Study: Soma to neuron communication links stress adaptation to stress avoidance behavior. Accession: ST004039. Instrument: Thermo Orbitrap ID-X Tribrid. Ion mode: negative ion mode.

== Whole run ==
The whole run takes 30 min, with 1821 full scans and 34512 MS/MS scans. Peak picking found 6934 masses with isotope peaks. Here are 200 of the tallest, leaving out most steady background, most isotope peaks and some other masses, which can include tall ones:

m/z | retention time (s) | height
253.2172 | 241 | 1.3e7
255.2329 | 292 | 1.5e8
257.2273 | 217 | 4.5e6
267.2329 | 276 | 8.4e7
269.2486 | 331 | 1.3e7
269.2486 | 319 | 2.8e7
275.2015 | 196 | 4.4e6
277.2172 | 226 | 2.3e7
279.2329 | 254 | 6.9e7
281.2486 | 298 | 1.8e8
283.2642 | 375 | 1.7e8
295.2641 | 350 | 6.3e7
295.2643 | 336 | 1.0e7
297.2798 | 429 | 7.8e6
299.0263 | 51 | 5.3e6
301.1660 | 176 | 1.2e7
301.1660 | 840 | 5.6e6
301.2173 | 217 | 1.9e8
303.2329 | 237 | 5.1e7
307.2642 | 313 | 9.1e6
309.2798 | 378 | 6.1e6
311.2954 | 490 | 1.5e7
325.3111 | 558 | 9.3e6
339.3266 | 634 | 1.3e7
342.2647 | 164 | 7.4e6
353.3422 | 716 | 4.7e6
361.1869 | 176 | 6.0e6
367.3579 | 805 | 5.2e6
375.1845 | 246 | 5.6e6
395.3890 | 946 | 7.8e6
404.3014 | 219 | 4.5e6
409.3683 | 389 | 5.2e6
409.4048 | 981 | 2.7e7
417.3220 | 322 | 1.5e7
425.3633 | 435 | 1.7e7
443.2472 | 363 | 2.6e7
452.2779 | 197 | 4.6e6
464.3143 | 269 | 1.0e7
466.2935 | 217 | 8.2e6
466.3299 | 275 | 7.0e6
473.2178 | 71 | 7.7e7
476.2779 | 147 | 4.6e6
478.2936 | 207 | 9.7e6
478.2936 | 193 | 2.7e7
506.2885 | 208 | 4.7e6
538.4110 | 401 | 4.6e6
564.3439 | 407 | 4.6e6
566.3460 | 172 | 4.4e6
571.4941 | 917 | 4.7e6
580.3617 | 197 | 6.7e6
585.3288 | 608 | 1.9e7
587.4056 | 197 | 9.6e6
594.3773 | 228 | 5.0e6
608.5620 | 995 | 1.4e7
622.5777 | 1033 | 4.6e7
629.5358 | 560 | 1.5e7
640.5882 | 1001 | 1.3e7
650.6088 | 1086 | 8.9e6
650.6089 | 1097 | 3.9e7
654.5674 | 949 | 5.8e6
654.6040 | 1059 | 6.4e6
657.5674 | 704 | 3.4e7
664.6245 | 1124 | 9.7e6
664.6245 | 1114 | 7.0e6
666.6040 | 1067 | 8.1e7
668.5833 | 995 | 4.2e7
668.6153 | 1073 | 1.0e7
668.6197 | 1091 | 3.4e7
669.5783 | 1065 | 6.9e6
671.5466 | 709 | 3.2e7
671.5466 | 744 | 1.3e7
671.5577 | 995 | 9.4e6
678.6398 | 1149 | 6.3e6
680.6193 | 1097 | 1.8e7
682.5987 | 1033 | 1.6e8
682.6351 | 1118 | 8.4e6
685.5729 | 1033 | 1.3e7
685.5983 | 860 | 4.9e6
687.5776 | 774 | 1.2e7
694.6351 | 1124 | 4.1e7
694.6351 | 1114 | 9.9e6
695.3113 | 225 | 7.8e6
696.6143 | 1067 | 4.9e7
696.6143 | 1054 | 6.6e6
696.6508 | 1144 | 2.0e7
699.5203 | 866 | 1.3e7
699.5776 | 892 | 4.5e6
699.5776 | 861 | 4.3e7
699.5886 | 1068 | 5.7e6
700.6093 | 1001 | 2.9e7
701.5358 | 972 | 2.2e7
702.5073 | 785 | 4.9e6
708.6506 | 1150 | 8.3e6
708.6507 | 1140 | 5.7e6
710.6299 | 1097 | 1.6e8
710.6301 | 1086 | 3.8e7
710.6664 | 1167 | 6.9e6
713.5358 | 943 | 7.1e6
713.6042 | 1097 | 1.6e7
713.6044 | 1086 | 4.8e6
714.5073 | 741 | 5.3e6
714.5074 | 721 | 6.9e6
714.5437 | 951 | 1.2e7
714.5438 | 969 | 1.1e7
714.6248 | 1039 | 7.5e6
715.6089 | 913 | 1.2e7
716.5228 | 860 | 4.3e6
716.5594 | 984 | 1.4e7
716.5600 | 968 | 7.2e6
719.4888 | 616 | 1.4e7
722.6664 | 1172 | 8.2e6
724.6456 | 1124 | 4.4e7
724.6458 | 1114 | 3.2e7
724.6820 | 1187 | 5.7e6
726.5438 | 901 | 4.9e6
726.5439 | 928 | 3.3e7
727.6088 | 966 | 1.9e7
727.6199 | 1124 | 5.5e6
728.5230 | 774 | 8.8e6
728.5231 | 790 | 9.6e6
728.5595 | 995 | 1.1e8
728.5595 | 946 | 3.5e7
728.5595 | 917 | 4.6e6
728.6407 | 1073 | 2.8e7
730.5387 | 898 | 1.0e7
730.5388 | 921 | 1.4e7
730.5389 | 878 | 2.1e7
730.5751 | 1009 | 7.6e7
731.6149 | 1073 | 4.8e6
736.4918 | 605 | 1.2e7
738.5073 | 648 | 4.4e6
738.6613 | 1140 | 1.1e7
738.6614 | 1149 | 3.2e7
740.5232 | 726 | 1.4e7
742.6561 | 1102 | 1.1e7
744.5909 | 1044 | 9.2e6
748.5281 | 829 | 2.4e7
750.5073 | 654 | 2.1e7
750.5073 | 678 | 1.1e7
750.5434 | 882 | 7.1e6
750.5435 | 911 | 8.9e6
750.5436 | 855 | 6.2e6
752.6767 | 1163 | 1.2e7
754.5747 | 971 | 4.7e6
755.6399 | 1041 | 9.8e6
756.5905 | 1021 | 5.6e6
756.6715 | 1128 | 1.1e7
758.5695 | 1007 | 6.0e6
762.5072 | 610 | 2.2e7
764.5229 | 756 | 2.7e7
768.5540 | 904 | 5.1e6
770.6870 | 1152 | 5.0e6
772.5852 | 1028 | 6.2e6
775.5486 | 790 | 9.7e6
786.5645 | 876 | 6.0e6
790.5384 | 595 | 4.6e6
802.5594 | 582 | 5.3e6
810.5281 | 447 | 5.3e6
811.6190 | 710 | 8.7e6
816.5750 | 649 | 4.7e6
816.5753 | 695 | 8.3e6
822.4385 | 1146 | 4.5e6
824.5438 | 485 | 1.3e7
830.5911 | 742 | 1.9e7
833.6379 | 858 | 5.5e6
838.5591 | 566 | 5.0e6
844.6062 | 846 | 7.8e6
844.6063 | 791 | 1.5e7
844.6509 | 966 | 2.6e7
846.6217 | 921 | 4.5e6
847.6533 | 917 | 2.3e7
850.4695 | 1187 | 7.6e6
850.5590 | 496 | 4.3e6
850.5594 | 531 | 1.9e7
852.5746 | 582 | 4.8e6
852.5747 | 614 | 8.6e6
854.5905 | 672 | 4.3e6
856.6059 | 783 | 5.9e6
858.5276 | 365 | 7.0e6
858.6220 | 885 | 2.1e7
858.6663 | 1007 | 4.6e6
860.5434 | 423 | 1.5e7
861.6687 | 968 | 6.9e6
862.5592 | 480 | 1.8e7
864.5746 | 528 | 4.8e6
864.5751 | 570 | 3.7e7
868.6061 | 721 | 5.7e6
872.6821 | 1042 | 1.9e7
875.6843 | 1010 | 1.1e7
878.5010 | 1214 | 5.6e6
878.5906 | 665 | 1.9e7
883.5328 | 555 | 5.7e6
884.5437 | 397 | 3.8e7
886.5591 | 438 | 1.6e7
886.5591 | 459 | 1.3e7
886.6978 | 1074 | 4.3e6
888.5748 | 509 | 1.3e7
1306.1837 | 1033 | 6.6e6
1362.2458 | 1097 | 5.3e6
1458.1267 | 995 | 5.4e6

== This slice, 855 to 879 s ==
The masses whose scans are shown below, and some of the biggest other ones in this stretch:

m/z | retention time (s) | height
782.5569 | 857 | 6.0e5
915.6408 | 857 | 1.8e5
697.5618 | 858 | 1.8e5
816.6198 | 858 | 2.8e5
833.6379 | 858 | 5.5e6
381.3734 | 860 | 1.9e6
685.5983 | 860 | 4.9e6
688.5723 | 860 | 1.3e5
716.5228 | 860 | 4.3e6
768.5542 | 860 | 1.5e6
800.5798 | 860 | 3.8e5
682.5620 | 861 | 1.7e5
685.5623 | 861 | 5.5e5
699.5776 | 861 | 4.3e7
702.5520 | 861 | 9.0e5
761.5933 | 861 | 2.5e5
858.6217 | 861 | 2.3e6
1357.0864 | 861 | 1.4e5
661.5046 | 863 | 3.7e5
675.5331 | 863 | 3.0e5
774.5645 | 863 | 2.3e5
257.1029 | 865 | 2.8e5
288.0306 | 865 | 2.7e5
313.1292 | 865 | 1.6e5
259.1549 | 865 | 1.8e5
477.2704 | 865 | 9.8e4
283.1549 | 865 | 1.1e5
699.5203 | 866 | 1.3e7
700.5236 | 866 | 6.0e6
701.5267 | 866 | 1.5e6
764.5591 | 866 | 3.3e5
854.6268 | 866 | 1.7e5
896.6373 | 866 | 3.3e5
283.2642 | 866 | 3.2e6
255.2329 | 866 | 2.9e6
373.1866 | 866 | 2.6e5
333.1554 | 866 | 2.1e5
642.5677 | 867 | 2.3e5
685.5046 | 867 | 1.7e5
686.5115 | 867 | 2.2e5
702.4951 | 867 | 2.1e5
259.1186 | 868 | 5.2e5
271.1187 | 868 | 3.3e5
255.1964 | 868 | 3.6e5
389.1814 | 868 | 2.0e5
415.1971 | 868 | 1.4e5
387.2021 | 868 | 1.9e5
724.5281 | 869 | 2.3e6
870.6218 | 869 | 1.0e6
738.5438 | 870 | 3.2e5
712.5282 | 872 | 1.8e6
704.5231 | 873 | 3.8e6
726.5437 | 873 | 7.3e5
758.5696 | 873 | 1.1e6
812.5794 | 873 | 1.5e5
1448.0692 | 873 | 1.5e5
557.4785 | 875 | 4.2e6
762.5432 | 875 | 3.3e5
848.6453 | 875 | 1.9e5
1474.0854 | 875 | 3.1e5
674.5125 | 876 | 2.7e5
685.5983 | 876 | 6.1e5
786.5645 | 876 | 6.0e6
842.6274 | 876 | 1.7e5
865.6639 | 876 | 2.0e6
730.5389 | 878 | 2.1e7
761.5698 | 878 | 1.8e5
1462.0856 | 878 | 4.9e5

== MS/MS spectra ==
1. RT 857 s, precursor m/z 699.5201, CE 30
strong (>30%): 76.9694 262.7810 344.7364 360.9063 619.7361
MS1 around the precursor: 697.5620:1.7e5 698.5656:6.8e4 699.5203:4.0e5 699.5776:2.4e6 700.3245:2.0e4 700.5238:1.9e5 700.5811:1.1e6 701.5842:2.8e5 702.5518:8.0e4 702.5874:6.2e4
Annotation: Tentative composition C43H71O7-. This scan alone may not settle the call. Some main peaks are unassigned, so the spectrum may be mixed. The spectrum may be mixed.

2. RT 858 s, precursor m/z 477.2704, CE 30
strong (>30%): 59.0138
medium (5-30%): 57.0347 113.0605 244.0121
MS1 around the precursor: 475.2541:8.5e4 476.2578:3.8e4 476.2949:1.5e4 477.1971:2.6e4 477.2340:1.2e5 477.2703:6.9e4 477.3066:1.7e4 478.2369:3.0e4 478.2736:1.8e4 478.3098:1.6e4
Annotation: Tentative composition C23H41O10-. Another ion of the same compound would help confirm this. The spectrum may be mixed.
Assigned peaks: 57.0347: C3H5O- | 59.0138: C2H3O2- | 113.0605: C6H9O2-

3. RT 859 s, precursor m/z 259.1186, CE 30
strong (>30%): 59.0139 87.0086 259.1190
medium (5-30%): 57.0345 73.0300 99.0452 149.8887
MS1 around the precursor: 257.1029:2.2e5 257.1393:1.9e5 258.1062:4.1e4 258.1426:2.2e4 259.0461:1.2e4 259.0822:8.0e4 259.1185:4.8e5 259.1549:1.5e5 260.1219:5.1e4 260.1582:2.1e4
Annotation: Composition C12H19O6-; not identified further.
Assigned peaks: 57.0345: C3H5O- | 59.0139: C2H3O2- | 73.0300: C3H5O2- | 87.0086: C3H3O3- | 99.0452: C5H7O2- | 259.1190: C12H19O6- precursor

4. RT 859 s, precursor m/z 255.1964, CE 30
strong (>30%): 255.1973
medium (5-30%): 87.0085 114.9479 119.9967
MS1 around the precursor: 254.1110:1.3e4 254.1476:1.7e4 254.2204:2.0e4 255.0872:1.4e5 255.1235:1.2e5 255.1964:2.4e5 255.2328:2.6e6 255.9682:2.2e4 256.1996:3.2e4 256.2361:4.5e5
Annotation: Tentative composition C15H27O3-. The spectrum may be mixed.

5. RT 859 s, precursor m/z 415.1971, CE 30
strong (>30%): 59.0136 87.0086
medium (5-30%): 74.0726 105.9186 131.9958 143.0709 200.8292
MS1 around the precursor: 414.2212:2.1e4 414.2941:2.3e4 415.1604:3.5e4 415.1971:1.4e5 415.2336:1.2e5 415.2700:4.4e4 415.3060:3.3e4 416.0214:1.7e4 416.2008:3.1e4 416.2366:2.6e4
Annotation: Tentative composition C20H31O9-. The spectrum may be mixed.
Assigned peaks: 59.0136: C2H3O2- | 87.0086: C3H3O3- | 143.0709: C7H11O3-

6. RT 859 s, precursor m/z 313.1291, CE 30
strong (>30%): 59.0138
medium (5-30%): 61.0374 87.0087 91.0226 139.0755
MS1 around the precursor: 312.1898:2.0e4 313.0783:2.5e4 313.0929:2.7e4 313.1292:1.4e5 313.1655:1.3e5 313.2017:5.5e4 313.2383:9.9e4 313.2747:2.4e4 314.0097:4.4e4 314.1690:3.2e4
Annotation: Tentative composition C15H21O7-. This scan alone may not settle the call. The spectrum may be mixed.
Assigned peaks: 59.0138: C2H3O2- | 87.0087: C3H3O3- | 139.0755: C8H11O2-

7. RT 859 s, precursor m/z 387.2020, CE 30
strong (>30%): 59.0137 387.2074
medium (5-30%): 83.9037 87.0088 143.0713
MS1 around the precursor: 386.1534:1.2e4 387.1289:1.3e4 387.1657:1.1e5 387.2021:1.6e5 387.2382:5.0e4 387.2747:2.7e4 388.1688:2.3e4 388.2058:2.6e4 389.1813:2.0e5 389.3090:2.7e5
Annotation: Tentative composition C19H31O8-. The spectrum may be mixed.
Assigned peaks: 59.0137: C2H3O2- | 87.0088: C3H3O3- | 143.0713: C7H11O3-

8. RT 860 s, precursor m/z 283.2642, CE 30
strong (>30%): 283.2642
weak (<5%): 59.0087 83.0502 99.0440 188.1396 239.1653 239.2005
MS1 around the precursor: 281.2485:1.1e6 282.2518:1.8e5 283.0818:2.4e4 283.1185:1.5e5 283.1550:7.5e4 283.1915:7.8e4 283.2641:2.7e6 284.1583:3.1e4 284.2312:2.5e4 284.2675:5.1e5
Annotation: Composition C18H35O2-; not identified further. This scan alone may not settle the call.

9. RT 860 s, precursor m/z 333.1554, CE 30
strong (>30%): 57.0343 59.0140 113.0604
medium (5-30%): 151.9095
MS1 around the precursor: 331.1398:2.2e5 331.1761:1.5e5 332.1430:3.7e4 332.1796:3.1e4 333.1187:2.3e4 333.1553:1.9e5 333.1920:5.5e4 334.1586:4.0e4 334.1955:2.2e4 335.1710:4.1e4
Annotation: Composition C15H25O8-; not identified further. This scan alone may not settle the call.
Assigned peaks: 57.0343: C3H5O- | 59.0140: C2H3O2- | 113.0604: C6H9O2-

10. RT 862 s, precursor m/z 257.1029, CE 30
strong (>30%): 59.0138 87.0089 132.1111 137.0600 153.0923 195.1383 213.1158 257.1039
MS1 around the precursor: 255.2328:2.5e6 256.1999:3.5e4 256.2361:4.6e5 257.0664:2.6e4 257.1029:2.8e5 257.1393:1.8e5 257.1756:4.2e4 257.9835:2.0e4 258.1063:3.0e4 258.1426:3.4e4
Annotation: Composition C12H17O6-; not identified further. This scan alone may not settle the call.
Assigned peaks: 59.0138: C2H3O2- | 87.0089: C3H3O3- | 137.0600: C8H9O2- | 153.0923: C9H13O2- | 257.1039: C12H17O6- precursor

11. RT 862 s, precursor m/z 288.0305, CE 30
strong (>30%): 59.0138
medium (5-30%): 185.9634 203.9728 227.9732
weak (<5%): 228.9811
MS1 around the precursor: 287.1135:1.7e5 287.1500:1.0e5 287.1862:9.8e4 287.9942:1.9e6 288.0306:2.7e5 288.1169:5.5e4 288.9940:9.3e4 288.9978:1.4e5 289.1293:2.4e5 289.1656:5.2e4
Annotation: Candidate ion formulas, none certain: C11H12Cl2N3O2- 0.19. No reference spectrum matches. The spectrum may be mixed.

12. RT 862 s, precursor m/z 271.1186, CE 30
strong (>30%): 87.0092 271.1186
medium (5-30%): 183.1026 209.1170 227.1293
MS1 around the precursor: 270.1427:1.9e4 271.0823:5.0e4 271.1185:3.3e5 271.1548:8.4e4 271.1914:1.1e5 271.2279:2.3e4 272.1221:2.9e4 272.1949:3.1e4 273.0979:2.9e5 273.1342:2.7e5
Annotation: Tentative composition C13H19O6-.
Assigned peaks: 87.0092: C3H3O3- | 183.1026: C10H15O3- | 227.1293: C12H19O4- | 271.1186: C13H19O6- precursor

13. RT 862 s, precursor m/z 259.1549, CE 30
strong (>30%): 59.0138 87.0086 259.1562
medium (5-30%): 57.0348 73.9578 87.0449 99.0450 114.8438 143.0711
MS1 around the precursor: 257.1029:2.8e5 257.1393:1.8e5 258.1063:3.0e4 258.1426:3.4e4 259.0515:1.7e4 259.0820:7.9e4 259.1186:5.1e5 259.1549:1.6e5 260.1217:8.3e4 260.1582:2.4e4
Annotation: Composition C13H23O5-; not identified further.
Assigned peaks: 57.0348: C3H5O- | 59.0138: C2H3O2- | 87.0086: C3H3O3- | 87.0449: C4H7O2- | 99.0450: C5H7O2- | 143.0711: C7H11O3- | 259.1562: C13H23O5- precursor

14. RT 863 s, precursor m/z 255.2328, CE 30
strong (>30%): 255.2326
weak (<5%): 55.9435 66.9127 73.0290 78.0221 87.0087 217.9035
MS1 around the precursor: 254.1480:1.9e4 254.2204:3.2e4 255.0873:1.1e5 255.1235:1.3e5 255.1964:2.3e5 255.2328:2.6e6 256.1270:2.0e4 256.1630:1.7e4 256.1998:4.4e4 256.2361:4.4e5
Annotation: Tentative composition C16H31O2-. This scan alone may not settle the call.

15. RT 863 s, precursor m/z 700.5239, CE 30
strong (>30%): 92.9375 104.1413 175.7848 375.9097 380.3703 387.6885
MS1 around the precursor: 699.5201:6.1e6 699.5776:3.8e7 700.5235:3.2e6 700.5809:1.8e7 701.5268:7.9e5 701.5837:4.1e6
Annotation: Tentative composition C43H71O7-. What was isolated is the M+1 isotope of that ion. The spectrum may be mixed.

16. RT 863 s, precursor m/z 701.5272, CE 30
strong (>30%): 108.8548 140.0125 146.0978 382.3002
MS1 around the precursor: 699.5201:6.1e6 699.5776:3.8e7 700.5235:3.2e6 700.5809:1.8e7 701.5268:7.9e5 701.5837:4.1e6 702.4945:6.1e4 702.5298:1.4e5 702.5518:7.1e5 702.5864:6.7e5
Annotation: Tentative composition C43H71O7-. What was isolated is the M+2 isotope of that ion. The spectrum may be mixed.

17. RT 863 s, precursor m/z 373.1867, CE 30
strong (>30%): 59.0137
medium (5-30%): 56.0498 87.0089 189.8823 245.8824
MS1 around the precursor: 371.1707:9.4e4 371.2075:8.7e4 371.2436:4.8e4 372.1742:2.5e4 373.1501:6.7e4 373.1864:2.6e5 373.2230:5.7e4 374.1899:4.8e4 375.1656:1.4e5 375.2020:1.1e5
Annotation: Tentative composition C18H29O8-.
Assigned peaks: 59.0137: C2H3O2- | 87.0089: C3H3O3-

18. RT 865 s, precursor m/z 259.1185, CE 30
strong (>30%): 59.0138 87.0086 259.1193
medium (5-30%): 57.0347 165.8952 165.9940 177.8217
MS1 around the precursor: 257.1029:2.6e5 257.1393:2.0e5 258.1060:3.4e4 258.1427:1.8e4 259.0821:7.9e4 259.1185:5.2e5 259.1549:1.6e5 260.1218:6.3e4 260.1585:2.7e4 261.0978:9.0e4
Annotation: Composition C12H19O6-; not identified further.
Assigned peaks: 57.0347: C3H5O- | 59.0138: C2H3O2- | 87.0086: C3H3O3- | 259.1193: C12H19O6- precursor

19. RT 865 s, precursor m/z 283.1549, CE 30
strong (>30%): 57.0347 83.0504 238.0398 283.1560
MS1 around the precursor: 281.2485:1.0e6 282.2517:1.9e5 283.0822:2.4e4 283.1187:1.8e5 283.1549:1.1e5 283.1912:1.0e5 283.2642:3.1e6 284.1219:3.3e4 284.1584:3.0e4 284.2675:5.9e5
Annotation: Composition C15H23O5-; not identified further.
Assigned peaks: 57.0347: C3H5O- | 83.0504: C5H7O- | 283.1560: C15H23O5- precursor

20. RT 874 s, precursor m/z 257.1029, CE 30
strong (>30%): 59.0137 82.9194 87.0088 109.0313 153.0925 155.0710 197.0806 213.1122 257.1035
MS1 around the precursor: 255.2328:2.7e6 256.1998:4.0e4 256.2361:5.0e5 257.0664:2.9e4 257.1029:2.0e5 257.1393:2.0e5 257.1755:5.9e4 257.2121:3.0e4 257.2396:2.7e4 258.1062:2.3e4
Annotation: Composition C12H17O6-; not identified further.
Assigned peaks: 59.0137: C2H3O2- | 87.0088: C3H3O3- | 153.0925: C9H13O2- | 155.0710: C8H11O3- | 213.1122: C11H17O4- | 257.1035: C12H17O6- precursor

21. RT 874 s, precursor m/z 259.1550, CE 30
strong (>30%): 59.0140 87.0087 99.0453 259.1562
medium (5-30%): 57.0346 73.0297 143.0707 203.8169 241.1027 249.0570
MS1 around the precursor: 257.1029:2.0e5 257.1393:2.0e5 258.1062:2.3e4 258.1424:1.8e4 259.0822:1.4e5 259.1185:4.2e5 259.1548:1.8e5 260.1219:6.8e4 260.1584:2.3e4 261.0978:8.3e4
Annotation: Composition C13H23O5-; not identified further.
Assigned peaks: 57.0346: C3H5O- | 59.0140: C2H3O2- | 73.0297: C3H5O2- | 87.0087: C3H3O3- | 99.0453: C5H7O2- | 143.0707: C7H11O3- | 259.1562: C13H23O5- precursor

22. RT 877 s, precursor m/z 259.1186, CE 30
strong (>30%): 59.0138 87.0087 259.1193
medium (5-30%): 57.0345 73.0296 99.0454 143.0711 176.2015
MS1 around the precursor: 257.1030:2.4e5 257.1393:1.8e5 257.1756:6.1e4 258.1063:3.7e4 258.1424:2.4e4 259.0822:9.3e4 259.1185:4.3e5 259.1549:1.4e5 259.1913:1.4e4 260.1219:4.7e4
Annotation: Composition C12H19O6-; not identified further.
Assigned peaks: 57.0345: C3H5O- | 59.0138: C2H3O2- | 73.0296: C3H5O2- | 87.0087: C3H3O3- | 99.0454: C5H7O2- | 143.0711: C7H11O3- | 259.1193: C12H19O6- precursor

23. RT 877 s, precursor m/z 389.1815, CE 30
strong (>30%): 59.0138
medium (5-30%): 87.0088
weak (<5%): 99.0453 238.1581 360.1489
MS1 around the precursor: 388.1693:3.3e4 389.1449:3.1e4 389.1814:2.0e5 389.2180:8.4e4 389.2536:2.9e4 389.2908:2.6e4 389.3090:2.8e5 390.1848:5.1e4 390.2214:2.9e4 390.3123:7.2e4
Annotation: Composition C18H29O9-; not identified further.
Assigned peaks: 59.0138: C2H3O2- | 87.0088: C3H3O3- | 99.0453: C5H7O2-

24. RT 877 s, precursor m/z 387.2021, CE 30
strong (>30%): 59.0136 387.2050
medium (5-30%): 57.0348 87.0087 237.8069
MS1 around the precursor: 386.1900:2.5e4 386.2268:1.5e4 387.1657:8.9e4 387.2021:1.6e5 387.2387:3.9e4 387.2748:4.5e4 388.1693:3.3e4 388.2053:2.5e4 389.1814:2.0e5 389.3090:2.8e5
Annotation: Composition C19H31O8-; not identified further.
Assigned peaks: 57.0348: C3H5O- | 59.0136: C2H3O2- | 87.0087: C3H3O3- | 387.2050: C19H31O8- precursor

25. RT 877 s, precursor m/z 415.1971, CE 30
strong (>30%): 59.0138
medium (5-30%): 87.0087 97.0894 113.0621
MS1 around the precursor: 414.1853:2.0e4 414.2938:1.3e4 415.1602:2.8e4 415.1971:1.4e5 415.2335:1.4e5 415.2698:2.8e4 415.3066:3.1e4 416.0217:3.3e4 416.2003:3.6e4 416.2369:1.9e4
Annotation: Composition C20H31O9-; not identified further.
Assigned peaks: 59.0138: C2H3O2- | 87.0087: C3H3O3-

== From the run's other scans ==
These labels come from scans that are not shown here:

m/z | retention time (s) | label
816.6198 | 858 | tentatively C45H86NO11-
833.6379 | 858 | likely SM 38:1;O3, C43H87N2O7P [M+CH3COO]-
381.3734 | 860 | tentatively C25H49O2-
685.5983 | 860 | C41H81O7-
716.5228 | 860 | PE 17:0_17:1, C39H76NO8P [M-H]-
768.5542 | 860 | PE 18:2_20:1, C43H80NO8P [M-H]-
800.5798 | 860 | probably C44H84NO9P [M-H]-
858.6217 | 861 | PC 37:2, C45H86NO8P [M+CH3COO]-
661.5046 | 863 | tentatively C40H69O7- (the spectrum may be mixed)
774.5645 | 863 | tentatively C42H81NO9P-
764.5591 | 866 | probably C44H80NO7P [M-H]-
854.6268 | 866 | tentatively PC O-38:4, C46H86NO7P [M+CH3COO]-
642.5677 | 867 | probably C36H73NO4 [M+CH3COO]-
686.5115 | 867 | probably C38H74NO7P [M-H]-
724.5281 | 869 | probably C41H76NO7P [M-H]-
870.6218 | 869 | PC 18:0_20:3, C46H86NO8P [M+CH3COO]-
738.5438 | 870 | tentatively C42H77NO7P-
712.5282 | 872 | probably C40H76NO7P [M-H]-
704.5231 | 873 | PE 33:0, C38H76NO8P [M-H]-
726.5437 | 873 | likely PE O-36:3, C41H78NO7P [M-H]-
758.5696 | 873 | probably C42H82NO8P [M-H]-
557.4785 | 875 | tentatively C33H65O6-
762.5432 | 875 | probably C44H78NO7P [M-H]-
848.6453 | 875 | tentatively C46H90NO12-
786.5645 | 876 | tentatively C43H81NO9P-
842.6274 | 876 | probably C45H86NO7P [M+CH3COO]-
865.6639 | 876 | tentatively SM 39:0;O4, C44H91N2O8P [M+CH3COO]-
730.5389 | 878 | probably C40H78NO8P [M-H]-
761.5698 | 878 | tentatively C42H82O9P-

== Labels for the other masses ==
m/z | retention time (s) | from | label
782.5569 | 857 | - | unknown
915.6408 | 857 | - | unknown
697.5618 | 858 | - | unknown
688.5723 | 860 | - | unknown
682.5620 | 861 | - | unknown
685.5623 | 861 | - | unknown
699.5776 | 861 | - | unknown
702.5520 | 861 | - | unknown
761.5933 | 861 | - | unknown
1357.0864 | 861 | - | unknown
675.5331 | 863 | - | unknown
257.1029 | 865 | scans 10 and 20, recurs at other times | probably C12H17O6- (perhaps background, or a peak's tail)
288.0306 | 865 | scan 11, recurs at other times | unknown (perhaps background, or a peak's tail)
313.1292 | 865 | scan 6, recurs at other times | tentatively C15H21O7- (the spectrum may be mixed) (perhaps background, or a peak's tail)
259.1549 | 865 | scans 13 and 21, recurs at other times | C13H23O5- (perhaps background, or a peak's tail)
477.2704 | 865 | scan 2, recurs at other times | tentatively C23H41O10- (the spectrum may be mixed) (perhaps background, or a peak's tail)
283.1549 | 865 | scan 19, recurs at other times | C15H23O5- (perhaps background, or a peak's tail)
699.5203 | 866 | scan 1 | tentatively C43H71O7- (the spectrum may be mixed), which with 685.5046 and 702.4951 fits [M+CH3COO]- of C41H68O5
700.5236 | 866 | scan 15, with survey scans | probably an isotope peak of 699.5203
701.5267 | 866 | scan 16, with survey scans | probably an isotope peak of 699.5203
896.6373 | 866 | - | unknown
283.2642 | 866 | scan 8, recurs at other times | probably C18H35O2- (perhaps background, or a peak's tail)
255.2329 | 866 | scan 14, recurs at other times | tentatively C16H31O2- (perhaps background, or a peak's tail)
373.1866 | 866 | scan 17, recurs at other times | tentatively C18H29O8- (perhaps background, or a peak's tail)
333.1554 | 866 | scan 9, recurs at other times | probably C15H25O8- (perhaps background, or a peak's tail)
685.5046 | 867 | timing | probably [M+HCOO]- of the molecule that gives 699.5203 (tentatively C41H68O5)
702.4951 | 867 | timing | probably [M+NO3]- of the molecule that gives 699.5203 (tentatively C41H68O5)
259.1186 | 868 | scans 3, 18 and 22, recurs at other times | C12H19O6- (perhaps background, or a peak's tail)
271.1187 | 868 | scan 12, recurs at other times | tentatively C13H19O6- (perhaps background, or a peak's tail)
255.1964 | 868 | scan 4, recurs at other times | tentatively C15H27O3- (the spectrum may be mixed) (perhaps background, or a peak's tail)
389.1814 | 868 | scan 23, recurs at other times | C18H29O9- (perhaps background, or a peak's tail)
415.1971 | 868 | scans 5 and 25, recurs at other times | tentatively C20H31O9- (the spectrum may be mixed) (perhaps background, or a peak's tail)
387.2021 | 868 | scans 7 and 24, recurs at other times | tentatively C19H31O8- (the spectrum may be mixed) (perhaps background, or a peak's tail)
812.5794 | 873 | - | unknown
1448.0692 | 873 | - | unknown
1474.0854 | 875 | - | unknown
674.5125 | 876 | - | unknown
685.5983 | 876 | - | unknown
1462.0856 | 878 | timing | probably [2M-H]- of the molecule that gives 730.5389 (C40H78NO8P)

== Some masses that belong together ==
- At 866 s, 3 masses probably come from one molecule, C41H68O5: 699.5203 [M+CH3COO]-, 685.5046 [M+HCOO]- and 702.4951 [M+NO3]-.
- At 878 s, 2 masses probably come from one molecule, C40H78NO8P: 730.5389 [M-H]- and 1462.0856 [2M-H]-.